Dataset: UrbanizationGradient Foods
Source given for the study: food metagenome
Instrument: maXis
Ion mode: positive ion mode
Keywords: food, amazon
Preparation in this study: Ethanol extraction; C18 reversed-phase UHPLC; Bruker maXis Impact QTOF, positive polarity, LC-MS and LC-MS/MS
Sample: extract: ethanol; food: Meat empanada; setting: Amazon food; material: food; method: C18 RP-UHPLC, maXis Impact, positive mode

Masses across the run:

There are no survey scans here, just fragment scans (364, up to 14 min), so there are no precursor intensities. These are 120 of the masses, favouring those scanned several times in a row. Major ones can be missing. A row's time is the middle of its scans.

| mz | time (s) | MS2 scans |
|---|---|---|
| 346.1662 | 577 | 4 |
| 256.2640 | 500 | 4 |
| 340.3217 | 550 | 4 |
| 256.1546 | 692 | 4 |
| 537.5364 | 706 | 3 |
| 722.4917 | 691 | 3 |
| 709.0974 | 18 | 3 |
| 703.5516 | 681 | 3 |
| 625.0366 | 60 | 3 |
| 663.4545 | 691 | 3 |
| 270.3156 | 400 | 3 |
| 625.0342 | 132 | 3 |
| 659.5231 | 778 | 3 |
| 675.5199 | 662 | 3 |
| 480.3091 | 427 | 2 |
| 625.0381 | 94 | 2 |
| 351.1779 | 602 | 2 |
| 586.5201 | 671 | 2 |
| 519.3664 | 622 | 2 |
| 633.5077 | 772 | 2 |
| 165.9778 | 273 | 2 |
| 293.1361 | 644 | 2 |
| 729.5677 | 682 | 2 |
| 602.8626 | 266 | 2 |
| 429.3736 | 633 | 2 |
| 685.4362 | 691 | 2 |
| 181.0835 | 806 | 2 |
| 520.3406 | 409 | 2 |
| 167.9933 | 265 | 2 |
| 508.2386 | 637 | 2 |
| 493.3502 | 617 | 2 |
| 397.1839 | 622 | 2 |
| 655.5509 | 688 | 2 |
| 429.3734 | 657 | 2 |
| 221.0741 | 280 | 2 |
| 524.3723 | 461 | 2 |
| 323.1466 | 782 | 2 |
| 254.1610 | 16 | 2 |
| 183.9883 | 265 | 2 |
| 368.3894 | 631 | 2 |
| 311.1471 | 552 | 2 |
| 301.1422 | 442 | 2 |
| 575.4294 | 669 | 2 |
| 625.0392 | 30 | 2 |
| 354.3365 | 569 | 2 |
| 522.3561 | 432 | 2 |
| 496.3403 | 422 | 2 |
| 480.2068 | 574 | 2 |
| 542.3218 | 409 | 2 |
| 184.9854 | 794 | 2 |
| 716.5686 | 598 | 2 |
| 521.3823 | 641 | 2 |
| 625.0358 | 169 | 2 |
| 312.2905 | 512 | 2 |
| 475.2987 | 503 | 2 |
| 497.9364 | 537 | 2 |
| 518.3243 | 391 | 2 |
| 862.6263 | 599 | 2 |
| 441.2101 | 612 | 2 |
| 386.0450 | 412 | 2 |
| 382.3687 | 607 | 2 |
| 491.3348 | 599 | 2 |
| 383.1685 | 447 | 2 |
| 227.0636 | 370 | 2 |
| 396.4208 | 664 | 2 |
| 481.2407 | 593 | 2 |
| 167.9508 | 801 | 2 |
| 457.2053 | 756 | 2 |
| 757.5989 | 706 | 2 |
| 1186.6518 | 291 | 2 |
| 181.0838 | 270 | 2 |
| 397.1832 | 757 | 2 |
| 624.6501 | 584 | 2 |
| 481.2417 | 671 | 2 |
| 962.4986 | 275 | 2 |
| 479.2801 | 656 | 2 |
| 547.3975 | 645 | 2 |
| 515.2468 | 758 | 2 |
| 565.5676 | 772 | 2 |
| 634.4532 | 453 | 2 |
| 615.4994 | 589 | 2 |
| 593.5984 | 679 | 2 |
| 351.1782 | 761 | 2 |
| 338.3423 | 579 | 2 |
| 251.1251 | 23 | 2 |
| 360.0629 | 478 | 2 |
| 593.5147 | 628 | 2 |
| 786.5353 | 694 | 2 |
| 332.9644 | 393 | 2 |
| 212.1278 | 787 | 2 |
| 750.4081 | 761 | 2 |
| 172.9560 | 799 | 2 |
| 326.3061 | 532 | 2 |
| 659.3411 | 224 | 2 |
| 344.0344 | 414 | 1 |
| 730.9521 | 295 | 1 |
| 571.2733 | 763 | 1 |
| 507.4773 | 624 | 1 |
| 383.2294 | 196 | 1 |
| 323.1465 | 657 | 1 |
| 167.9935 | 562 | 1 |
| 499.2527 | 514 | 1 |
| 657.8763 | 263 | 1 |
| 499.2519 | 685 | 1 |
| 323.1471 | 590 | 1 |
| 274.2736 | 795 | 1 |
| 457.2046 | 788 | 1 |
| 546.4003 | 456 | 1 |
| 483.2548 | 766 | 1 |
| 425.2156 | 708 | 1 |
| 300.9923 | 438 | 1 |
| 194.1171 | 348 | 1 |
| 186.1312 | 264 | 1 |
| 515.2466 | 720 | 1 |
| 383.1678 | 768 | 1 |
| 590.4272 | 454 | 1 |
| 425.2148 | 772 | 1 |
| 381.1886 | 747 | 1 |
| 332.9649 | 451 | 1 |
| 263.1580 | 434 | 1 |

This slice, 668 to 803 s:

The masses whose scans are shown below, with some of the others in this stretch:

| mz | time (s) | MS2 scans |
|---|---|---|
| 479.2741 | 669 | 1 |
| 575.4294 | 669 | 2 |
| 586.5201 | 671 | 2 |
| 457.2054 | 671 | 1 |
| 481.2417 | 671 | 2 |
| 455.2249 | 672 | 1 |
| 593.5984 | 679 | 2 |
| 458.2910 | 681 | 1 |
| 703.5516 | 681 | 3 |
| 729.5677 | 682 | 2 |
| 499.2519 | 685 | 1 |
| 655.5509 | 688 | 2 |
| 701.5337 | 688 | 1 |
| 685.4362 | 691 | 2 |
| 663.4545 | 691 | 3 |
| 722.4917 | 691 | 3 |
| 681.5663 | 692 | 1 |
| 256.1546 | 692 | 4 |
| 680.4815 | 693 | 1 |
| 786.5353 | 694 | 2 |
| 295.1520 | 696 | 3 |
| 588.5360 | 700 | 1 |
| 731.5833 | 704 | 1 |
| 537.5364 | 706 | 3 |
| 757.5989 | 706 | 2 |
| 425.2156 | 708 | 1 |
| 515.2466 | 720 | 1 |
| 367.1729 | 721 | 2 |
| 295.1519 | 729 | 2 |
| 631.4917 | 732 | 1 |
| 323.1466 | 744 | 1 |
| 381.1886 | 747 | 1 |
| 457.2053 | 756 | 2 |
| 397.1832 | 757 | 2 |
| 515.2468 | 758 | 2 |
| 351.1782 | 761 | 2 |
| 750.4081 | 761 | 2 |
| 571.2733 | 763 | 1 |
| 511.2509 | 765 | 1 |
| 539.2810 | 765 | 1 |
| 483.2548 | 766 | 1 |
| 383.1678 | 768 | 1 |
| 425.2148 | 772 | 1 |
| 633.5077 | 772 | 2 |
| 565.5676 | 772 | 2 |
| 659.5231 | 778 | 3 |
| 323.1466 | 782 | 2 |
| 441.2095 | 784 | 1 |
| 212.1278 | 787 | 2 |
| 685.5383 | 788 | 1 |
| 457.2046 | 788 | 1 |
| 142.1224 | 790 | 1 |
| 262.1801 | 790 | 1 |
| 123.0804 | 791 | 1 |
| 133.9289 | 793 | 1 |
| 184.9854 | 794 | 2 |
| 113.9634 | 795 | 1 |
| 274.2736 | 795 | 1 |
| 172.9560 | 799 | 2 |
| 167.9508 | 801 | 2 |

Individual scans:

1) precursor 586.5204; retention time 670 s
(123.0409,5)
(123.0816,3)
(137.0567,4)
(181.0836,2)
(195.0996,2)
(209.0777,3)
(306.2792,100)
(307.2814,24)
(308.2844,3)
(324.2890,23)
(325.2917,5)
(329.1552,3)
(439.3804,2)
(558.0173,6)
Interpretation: Likely formula C38H67NO3 ([M+H]+, ion C38H68NO3+). Class: Fatty Acyls. This scan alone may not settle the call.
Peaks: 306.2792 C20H36NO+; 324.2890 C20H38NO2+
Candidates for C38H67NO3 [M+H]+, with the chance of each: CCCCCC=CCC=CCCCCCCCC(=O)NCCOC(=O)CCCCCCCC=CCC=CCCCCC (in silico): 0.14; CCCCCC=CCC=CCCCCCCCC(=O)N(CCO)C(=O)CCCCCCCC=CCC=CCCCCC: 0.11; none of these: 0.75

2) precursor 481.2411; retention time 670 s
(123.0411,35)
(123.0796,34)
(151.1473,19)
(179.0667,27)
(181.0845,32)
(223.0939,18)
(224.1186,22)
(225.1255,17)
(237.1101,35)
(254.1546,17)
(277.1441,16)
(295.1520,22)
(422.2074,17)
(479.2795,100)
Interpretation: Fragments with one fitting formula: 151.1473 C11H19+. No confident formula. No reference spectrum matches.

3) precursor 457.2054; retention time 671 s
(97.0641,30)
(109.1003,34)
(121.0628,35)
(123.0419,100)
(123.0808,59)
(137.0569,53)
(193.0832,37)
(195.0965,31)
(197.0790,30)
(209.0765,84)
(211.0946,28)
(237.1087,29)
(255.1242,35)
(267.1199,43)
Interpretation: Fragments with one fitting formula: 109.1003 C8H13+. No confident formula. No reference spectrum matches.

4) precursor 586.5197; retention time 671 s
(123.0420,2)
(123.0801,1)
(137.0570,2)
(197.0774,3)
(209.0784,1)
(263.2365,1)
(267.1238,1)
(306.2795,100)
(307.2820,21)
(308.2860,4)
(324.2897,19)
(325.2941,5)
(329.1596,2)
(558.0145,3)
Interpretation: Likely formula C38H67NO3 ([M+H]+, ion C38H68NO3+). Class: Fatty Acyls.
Peaks: 306.2795 C20H36NO+; 324.2897 C20H38NO2+
Candidates for C38H67NO3 [M+H]+, with the chance of each: CCCCCC=CCC=CCCCCCCCC(=O)NCCOC(=O)CCCCCCCC=CCC=CCCCCC (in silico): 0.18; CCCCCC=CCC=CCCCCCCCC(=O)N(CCO)C(=O)CCCCCCCC=CCC=CCCCCC: 0.04; none of these: 0.78

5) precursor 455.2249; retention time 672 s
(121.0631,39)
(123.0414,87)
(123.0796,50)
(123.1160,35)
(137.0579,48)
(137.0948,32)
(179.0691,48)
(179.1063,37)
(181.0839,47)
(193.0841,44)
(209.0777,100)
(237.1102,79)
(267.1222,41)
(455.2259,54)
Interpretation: Likely formula C21H36O9 ([M+Na]+, ion C21H36NaO9+). This scan alone may not settle the call.
Peaks: 121.0631 C6H10NaO+; 123.1160 C9H15+; 137.0579 C6H10NaO2+; 179.0691 C10H11O3+; 179.1063 C11H15O2+; 181.0839 C8H14NaO3+; 193.0841 C9H14NaO3+; 267.1222 C14H19O5+; 455.2259 C21H36NaO9+ precursor

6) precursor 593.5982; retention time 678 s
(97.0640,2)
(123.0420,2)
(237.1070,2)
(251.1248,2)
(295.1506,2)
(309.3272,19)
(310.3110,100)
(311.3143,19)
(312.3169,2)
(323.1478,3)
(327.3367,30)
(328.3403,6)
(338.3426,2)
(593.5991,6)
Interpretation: [M+H]+ of C38H76N2O2; probably CCCCCCCCCCCCCCCCCC(=O)NCCNC(=O)CCCCCCCCCCCCCCCCC or a near isomer. Class: Fatty Acyls.
Peaks: 309.3272 C20H41N2+; 310.3110 C20H40NO+; 327.3367 C20H43N2O+; 593.5991 C38H77N2O2+ precursor

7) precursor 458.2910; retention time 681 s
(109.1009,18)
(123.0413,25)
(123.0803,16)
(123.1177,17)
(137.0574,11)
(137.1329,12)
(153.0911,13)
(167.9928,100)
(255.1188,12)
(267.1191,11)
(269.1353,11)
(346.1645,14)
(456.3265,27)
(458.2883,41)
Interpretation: Best ion formula, uncertain: C27H40NO5+. This spectrum alone may not be enough to confirm it.
Peaks: 109.1009 C8H13+; 137.1329 C10H17+; 153.0911 C9H13O2+; 346.1645 C19H24NO5+; 458.2883 C27H40NO5+ precursor

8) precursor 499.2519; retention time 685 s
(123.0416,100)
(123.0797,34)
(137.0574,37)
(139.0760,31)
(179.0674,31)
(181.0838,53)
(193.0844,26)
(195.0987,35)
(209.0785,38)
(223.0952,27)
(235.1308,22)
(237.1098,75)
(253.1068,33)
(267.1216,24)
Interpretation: Fragments with one fitting formula: 139.0760 C8H11O2+. No confident formula. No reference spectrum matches.

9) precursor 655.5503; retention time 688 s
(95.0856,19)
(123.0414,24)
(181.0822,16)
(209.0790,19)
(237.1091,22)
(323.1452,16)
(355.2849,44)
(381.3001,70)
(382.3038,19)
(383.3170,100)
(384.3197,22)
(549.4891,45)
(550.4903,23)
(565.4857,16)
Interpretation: Best ion formula, uncertain: C39H75O7+.
Peaks: 95.0856 C7H11+; 355.2849 C21H39O4+; 381.3001 C23H41O4+; 383.3170 C23H43O4+; 549.4891 C35H65O4+

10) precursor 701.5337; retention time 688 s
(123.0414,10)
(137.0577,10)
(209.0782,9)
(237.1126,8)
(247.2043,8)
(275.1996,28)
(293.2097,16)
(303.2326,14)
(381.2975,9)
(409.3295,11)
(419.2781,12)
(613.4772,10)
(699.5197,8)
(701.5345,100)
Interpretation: Best ion formula, uncertain: C41H74NaO7+.
Peaks: 137.0577 C6H10NaO2+; 247.2043 C17H27O+; 275.1996 C18H27O2+; 303.2326 C20H31O2+; 613.4772 C37H66NaO5+ loss of C4H8O2; 701.5345 C41H74NaO7+ precursor

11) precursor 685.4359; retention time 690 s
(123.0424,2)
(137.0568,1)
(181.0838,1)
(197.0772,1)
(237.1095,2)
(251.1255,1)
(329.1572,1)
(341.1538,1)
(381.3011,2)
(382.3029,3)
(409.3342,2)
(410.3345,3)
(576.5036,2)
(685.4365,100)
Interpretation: Best ion formula, uncertain: C42H63NaO4P+. Another ion of the same compound would help confirm this.

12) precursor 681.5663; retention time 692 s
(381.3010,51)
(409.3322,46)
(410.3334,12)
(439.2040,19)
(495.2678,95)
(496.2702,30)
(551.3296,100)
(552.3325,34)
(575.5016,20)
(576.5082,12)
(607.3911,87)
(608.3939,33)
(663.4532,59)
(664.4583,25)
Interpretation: No confident formula. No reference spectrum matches.

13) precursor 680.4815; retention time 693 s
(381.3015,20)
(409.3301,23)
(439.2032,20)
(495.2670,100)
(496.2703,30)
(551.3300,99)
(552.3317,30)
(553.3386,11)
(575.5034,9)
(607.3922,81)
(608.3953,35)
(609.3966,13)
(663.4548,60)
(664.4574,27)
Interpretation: [M+NH4]+ of C42H63O4P, probably Tris(2,4-di-tert-butylphenyl)phosphate, CC(C)(C)c1ccc(OP(=O)(Oc2ccc(C(C)(C)C)cc2C(C)(C)C)Oc2ccc(C(C)(C)C)cc2C(C)(C)C)c(C(C)(C)C)c1. Class: Organic phosphoric acids and derivatives.
Peaks: 439.2032 C26H32O4P+; 495.2670 C30H40O4P+; 551.3300 C34H48O4P+; 607.3922 C38H56O4P+ loss of C4H11N; 663.4548 C42H64O4P+ loss of NH3
Candidates for C42H63O4P [M+NH4]+, with the chance of each: Tris(2,4-di-tert-butylphenyl)phosphate, CC(C)(C)c1ccc(OP(=O)(Oc2ccc(C(C)(C)C)cc2C(C)(C)C)Oc2ccc(C(C)(C)C)cc2C(C)(C)C)c(C(C)(C)C)c1: 0.79; none of these: 0.21

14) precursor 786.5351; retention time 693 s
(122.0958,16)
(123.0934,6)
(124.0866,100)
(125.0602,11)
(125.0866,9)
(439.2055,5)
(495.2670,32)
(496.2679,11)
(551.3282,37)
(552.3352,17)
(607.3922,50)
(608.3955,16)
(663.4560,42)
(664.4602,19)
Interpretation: Fragments with one fitting formula: 125.0602 C7H9O2+, 124.0866 C6H10N3+, 122.0958 C8H12N+. No confident formula. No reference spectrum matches.

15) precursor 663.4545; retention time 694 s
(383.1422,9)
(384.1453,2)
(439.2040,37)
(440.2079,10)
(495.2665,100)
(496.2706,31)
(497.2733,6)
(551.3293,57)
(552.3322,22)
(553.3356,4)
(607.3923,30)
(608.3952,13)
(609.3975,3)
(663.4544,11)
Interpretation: Appears at about the same time as scan 13, and the two masses fit one molecule, C42H63O4P, as [M+NH4]+ there and [M+H]+ here. Level 2: Tris(2,4-di-tert-butylphenyl)phosphate | C42H63O4P | [M+H]+ | CC(C)(C)c1ccc(OP(=O)(Oc2ccc(C(C)(C)C)cc2C(C)(C)C)Oc2ccc(C(C)(C)C)cc2C(C)(C)C)c(C(C)(C)C)c1. Compound class: Organic phosphoric acids and derivatives.
Peaks: 383.1422 C22H24O4P+; 439.2040 C26H32O4P+; 495.2665 C30H40O4P+; 551.3293 C34H48O4P+; 607.3923 C38H56O4P+ loss of C4H8; 663.4544 C42H64O4P+ precursor

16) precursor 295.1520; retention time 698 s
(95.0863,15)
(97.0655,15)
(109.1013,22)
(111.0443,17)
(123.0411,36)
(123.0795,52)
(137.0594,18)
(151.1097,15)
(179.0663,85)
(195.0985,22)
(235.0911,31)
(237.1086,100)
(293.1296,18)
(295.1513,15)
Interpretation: Best ion formula, uncertain: C11H23N2O7+. This spectrum alone may not be enough to confirm it.
Peaks: 95.0863 C7H11+; 97.0655 C6H9O+; 109.1013 C8H13+; 111.0443 C6H7O2+; 137.0594 C8H9O2+; 179.0663 C5H11N2O5+; 235.0911 C8H15N2O6+ loss of C3H8O; 295.1513 C11H23N2O7+ precursor
Candidates for C11H22N2O7 [M+H]+, with the chance of each: NCCCC(NCC(=O)C(O)C(O)C(O)CO)C(=O)O: 0.10; NC(CCCNCC(=O)C(O)C(O)C(O)CO)C(=O)O (in silico): 0.04; none of these: 0.86

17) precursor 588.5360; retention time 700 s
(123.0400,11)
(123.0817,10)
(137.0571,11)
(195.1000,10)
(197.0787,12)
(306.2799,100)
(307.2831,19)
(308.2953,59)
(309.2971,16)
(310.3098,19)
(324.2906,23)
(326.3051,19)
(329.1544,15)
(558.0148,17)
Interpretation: Best ion formula, uncertain: C38H70NO3+.
Peaks: 306.2799 C20H36NO+; 308.2953 C20H38NO+; 310.3098 C20H40NO+; 324.2906 C20H38NO2+; 326.3051 C20H40NO2+
Candidates for C38H69NO3 [M+H]+, with the chance of each: CCCCCC=CCC=CCCCCCCCC(=O)NCCOC(=O)CCCCCCCC=CCCCCCCCC (in silico): 0.18; none of these: 0.82

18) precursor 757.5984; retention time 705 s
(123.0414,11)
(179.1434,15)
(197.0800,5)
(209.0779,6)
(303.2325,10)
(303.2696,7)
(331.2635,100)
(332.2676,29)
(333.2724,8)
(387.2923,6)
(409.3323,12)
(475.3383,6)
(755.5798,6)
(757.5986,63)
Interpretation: Best ion formula, uncertain: C47H81O7+.
Peaks: 179.1434 C12H19O+; 197.0800 C10H13O4+; 303.2325 C20H31O2+; 331.2635 C22H35O2+; 409.3323 C25H45O4+; 475.3383 C29H47O5+; 757.5986 C47H81O7+ precursor
Candidates for C47H80O7 [M+H]+, with the chance of each: CCCCCc1oc(CCCCCCCCCCC(=O)OCC(CO)OC(=O)CCCCCCCCCCc2oc(CCCCC)c(C)c2C)c(C)c1C: 0.28; none of these: 0.72

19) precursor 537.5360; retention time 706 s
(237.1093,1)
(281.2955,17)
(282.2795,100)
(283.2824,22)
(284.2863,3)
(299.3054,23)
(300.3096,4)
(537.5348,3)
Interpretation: [M+H]+ of C34H68N2O2; a weak lead is N-[2-(hexadecanoylamino)ethyl]hexadecanamide, CCCCCCCCCCCCCCCC(=O)NCCNC(=O)CCCCCCCCCCCCCCC or something close to it. Class: Fatty Acyls.
Peaks: 281.2955 C18H37N2+; 282.2795 C18H36NO+; 299.3054 C18H39N2O+; 537.5348 C34H69N2O2+ precursor

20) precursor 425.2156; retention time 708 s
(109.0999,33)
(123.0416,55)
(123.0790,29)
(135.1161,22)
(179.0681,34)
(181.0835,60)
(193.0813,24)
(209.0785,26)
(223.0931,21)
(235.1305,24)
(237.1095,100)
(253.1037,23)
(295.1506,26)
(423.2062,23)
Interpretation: Likely formula C20H34O8 ([M+Na]+, ion C20H34NaO8+).
Peaks: 135.1161 C10H15+; 179.0681 C8H12NaO3+; 181.0835 C8H14NaO3+; 223.0931 C10H16NaO4+; 235.1305 C12H20NaO3+; 253.1037 C11H18NaO5+; 295.1506 C14H24NaO5+

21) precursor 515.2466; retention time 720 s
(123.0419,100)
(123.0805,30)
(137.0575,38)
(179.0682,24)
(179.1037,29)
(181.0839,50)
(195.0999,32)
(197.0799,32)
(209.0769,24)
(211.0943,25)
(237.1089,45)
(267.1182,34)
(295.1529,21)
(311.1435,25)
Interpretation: Best ion formula, uncertain: C21H35N6O9+. This spectrum alone may not be enough to confirm it.
Peaks: 179.1037 C7H11N6+; 181.0839 C6H9N6O+; 195.0999 C9H13N3O2+•; 197.0799 C10H13O4+; 211.0943 C7H11N6O2+; 295.1529 C16H23O5+; 311.1435 C11H23N2O8+

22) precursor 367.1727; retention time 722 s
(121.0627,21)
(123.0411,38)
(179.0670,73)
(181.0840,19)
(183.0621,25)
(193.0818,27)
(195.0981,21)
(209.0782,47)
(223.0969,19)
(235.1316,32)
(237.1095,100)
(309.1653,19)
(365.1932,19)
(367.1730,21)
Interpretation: Best ion formula, uncertain: C17H28NaO7+. This scan alone may not settle the call.
Peaks: 121.0627 C6H10NaO+; 179.0670 C8H12NaO3+; 181.0840 C8H14NaO3+; 183.0621 C7H12NaO4+; 195.0981 C9H16NaO3+; 223.0969 C12H15O4+; 235.1316 C14H19O3+; 309.1653 C15H26NaO5+ loss of C2H2O2; 367.1730 C17H28NaO7+ precursor

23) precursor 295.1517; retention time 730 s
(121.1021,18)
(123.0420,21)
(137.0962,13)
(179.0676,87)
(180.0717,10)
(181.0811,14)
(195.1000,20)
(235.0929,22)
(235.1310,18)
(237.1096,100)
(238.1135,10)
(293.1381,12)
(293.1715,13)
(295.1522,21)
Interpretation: Best ion formula, uncertain: C14H24NaO5+.
Peaks: 137.0962 C9H13O+; 179.0676 C8H12NaO3+; 195.1000 C9H16NaO3+; 235.0929 C11H16NaO4+ loss of C3H8O; 235.1310 C12H20NaO3+ loss of C2H4O2; 295.1522 C14H24NaO5+ precursor
Candidates for C14H24O5 [M+Na]+, with the chance of each: 1,2-bis[(4S)-2,2-dimethyl-1,3-dioxolan-4-yl]but-3-en-2-ol, C=CC(O)(CC1COC(C)(C)O1)C1COC(C)(C)O1: 0.16; none of these: 0.84

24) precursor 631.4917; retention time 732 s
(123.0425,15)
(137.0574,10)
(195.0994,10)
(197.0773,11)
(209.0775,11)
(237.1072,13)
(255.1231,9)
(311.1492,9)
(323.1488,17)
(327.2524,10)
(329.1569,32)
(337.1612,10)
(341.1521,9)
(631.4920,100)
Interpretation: Best ion formula, uncertain: C37H68NaO6+. This scan alone may not settle the call.

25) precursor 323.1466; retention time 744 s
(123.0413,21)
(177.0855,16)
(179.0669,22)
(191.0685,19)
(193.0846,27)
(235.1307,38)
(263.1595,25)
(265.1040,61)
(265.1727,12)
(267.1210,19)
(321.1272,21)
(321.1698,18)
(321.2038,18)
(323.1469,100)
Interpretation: Likely formula C15H24O6 ([M+Na]+, ion C15H24NaO6+). This scan alone may not settle the call.
Peaks: 179.0669 C8H12NaO3+; 191.0685 C9H12NaO3+; 193.0846 C11H13O3+; 235.1307 C12H20NaO3+ loss of C3H4O3; 265.1040 C12H18NaO5+ loss of C3H6O; 323.1469 C15H24NaO6+ precursor

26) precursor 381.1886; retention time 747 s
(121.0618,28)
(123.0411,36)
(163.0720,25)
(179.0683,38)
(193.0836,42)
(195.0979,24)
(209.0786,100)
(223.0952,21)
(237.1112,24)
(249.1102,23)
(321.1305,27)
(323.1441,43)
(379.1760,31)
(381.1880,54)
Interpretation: Likely formula C18H30O7 ([M+Na]+, ion C18H30NaO7+).
Peaks: 121.0618 C6H10NaO+; 163.0720 C8H12NaO2+; 179.0683 C8H12NaO3+; 193.0836 C9H14NaO3+; 195.0979 C9H16NaO3+; 223.0952 C12H15O4+; 249.1102 C12H18NaO4+; 321.1305 C15H22NaO6+ loss of C3H8O; 323.1441 C15H24NaO6+ loss of C3H6O; 381.1880 C18H30NaO7+ precursor

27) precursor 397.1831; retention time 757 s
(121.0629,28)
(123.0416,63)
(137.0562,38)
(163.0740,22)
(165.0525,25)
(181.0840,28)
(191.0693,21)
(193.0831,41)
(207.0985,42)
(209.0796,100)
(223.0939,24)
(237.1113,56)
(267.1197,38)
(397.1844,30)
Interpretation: Likely formula C18H30O8 ([M+Na]+, ion C18H30NaO8+).
Peaks: 121.0629 C6H10NaO+; 137.0562 C6H10NaO2+; 165.0525 C7H10NaO3+; 181.0840 C8H14NaO3+; 191.0693 C11H11O3+; 193.0831 C9H14NaO3+; 207.0985 C10H16NaO3+; 223.0939 C10H16NaO4+; 267.1197 C12H20NaO5+; 397.1844 C18H30NaO8+ precursor

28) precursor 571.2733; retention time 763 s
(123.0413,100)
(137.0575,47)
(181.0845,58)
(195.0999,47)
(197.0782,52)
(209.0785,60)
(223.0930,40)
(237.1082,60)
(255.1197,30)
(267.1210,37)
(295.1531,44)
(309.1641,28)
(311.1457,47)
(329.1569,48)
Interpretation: Tentative formulas, best first: C26H44NaO12+, score 0.15. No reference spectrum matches.

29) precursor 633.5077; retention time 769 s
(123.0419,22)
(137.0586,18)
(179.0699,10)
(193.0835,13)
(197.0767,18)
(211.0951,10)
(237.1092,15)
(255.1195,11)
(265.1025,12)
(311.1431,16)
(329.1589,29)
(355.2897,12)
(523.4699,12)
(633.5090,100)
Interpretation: Best ion formula, uncertain: C37H70NaO6+. This spectrum alone may not be enough to confirm it.
Peaks: 137.0586 C8H9O2+; 179.0699 C10H11O3+; 193.0835 C9H14NaO3+; 211.0951 C11H15O4+; 255.1195 C11H20NaO5+; 633.5090 C37H70NaO6+ precursor

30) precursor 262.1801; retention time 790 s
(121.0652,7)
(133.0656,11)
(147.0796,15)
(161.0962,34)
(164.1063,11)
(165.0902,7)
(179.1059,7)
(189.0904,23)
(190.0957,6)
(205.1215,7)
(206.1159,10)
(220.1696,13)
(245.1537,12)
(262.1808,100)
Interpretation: Composition C16H24NO2+; not identified further.
Peaks: 121.0652 C8H9O+; 147.0796 C10H11O+; 161.0962 C11H13O+; 164.1063 C10H14NO+ loss of C6H10O; 165.0902 C10H13O2+ loss of C6H11N; 179.1059 C11H15O2+ loss of C5H9N; 189.0904 C12H13O2+ loss of C4H11N; 205.1215 C13H17O2+ loss of C3H7N; 220.1696 C14H22NO+ loss of C2H2O; 245.1537 C16H21O2+ loss of NH3; 262.1808 C16H24NO2+ precursor

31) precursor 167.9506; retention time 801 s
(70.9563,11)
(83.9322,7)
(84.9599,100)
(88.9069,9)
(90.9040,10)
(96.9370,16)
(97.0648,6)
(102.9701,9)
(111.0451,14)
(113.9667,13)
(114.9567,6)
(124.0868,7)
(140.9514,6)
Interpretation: Likely inorganic or metal-containing ion.

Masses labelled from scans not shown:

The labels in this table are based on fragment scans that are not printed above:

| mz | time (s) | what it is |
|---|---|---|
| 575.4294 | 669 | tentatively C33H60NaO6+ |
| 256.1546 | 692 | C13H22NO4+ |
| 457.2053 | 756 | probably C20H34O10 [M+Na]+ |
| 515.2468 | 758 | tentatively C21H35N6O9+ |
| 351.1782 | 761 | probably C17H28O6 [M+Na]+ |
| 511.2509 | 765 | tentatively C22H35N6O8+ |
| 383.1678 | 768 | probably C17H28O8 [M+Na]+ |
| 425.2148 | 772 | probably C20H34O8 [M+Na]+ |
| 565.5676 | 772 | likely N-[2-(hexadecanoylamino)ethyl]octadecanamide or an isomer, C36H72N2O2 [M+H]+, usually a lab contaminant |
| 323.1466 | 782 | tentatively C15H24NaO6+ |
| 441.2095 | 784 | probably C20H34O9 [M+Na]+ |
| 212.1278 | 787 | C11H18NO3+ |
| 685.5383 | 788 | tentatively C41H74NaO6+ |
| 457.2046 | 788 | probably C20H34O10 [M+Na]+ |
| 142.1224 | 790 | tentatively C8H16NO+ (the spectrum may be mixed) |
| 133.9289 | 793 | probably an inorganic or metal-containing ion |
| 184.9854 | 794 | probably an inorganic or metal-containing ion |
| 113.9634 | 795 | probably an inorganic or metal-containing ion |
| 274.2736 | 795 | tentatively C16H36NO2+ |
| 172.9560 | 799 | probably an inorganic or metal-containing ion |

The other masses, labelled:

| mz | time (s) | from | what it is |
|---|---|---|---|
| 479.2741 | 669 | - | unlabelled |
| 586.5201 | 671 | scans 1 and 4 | probably C38H67NO3 [M+H]+ |
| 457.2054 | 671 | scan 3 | unlabelled |
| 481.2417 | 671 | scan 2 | unlabelled |
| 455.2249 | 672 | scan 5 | probably C21H36O9 [M+Na]+ |
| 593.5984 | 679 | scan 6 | likely CCCCCCCCCCCCCCCCCC(=O)NCCNC(=O)CCCCCCCCCCCCCCCCC or an isomer, C38H76N2O2 [M+H]+, usually a lab contaminant |
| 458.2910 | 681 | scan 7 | tentatively C27H40NO5+ |
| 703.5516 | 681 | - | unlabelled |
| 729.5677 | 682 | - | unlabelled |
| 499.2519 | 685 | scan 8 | unlabelled |
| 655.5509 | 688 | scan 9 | tentatively C39H75O7+ |
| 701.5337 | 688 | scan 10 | tentatively C41H74NaO7+ |
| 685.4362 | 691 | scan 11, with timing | probably [M+Na]+ of the molecule that gives 663.4545 (putatively Tris(2,4-di-tert-butylphenyl)phosphate), usually a lab contaminant |
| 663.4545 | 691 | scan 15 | putatively Tris(2,4-di-tert-butylphenyl)phosphate, C42H63O4P [M+H]+, usually a lab contaminant |
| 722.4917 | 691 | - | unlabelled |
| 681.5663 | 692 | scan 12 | unlabelled |
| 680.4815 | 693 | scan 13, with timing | probably [M+NH4]+ of the molecule that gives 663.4545 (putatively Tris(2,4-di-tert-butylphenyl)phosphate), usually a lab contaminant |
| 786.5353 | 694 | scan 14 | unlabelled |
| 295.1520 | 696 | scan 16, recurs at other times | tentatively C11H23N2O7+ (perhaps background, or a peak's tail) |
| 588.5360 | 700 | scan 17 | tentatively C38H70NO3+ |
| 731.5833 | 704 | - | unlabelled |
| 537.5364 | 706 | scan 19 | tentatively N-[2-(hexadecanoylamino)ethyl]hexadecanamide or an isomer, C34H68N2O2 [M+H]+, usually a lab contaminant |
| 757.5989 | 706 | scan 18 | tentatively C47H81O7+ |
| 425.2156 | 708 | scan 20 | probably C20H34O8 [M+Na]+ |
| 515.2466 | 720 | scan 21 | tentatively C21H35N6O9+ |
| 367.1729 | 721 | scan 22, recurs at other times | tentatively C17H28NaO7+ (perhaps background, or a peak's tail) |
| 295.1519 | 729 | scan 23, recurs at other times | tentatively C14H24NaO5+ (perhaps background, or a peak's tail) |
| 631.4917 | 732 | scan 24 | tentatively C37H68NaO6+ |
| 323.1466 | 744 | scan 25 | probably C15H24O6 [M+Na]+ |
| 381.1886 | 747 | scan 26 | probably C18H30O7 [M+Na]+ |
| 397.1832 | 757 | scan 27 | probably C18H30O8 [M+Na]+ |
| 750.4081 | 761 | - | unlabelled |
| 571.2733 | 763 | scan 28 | unlabelled |
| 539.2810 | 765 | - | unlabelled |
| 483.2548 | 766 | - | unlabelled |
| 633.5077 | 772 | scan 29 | tentatively C37H70NaO6+ |
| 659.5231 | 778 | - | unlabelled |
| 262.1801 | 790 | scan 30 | C16H24NO2+ |
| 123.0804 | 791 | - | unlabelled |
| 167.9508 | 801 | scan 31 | probably an inorganic or metal-containing ion |

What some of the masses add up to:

- At 691 s, 3 masses probably come from one molecule, putatively Tris(2,4-di-tert-butylphenyl)phosphate (C42H63O4P), usually a lab contaminant: 663.4545 [M+H]+, 685.4362 [M+Na]+ and 680.4815 [M+NH4]+.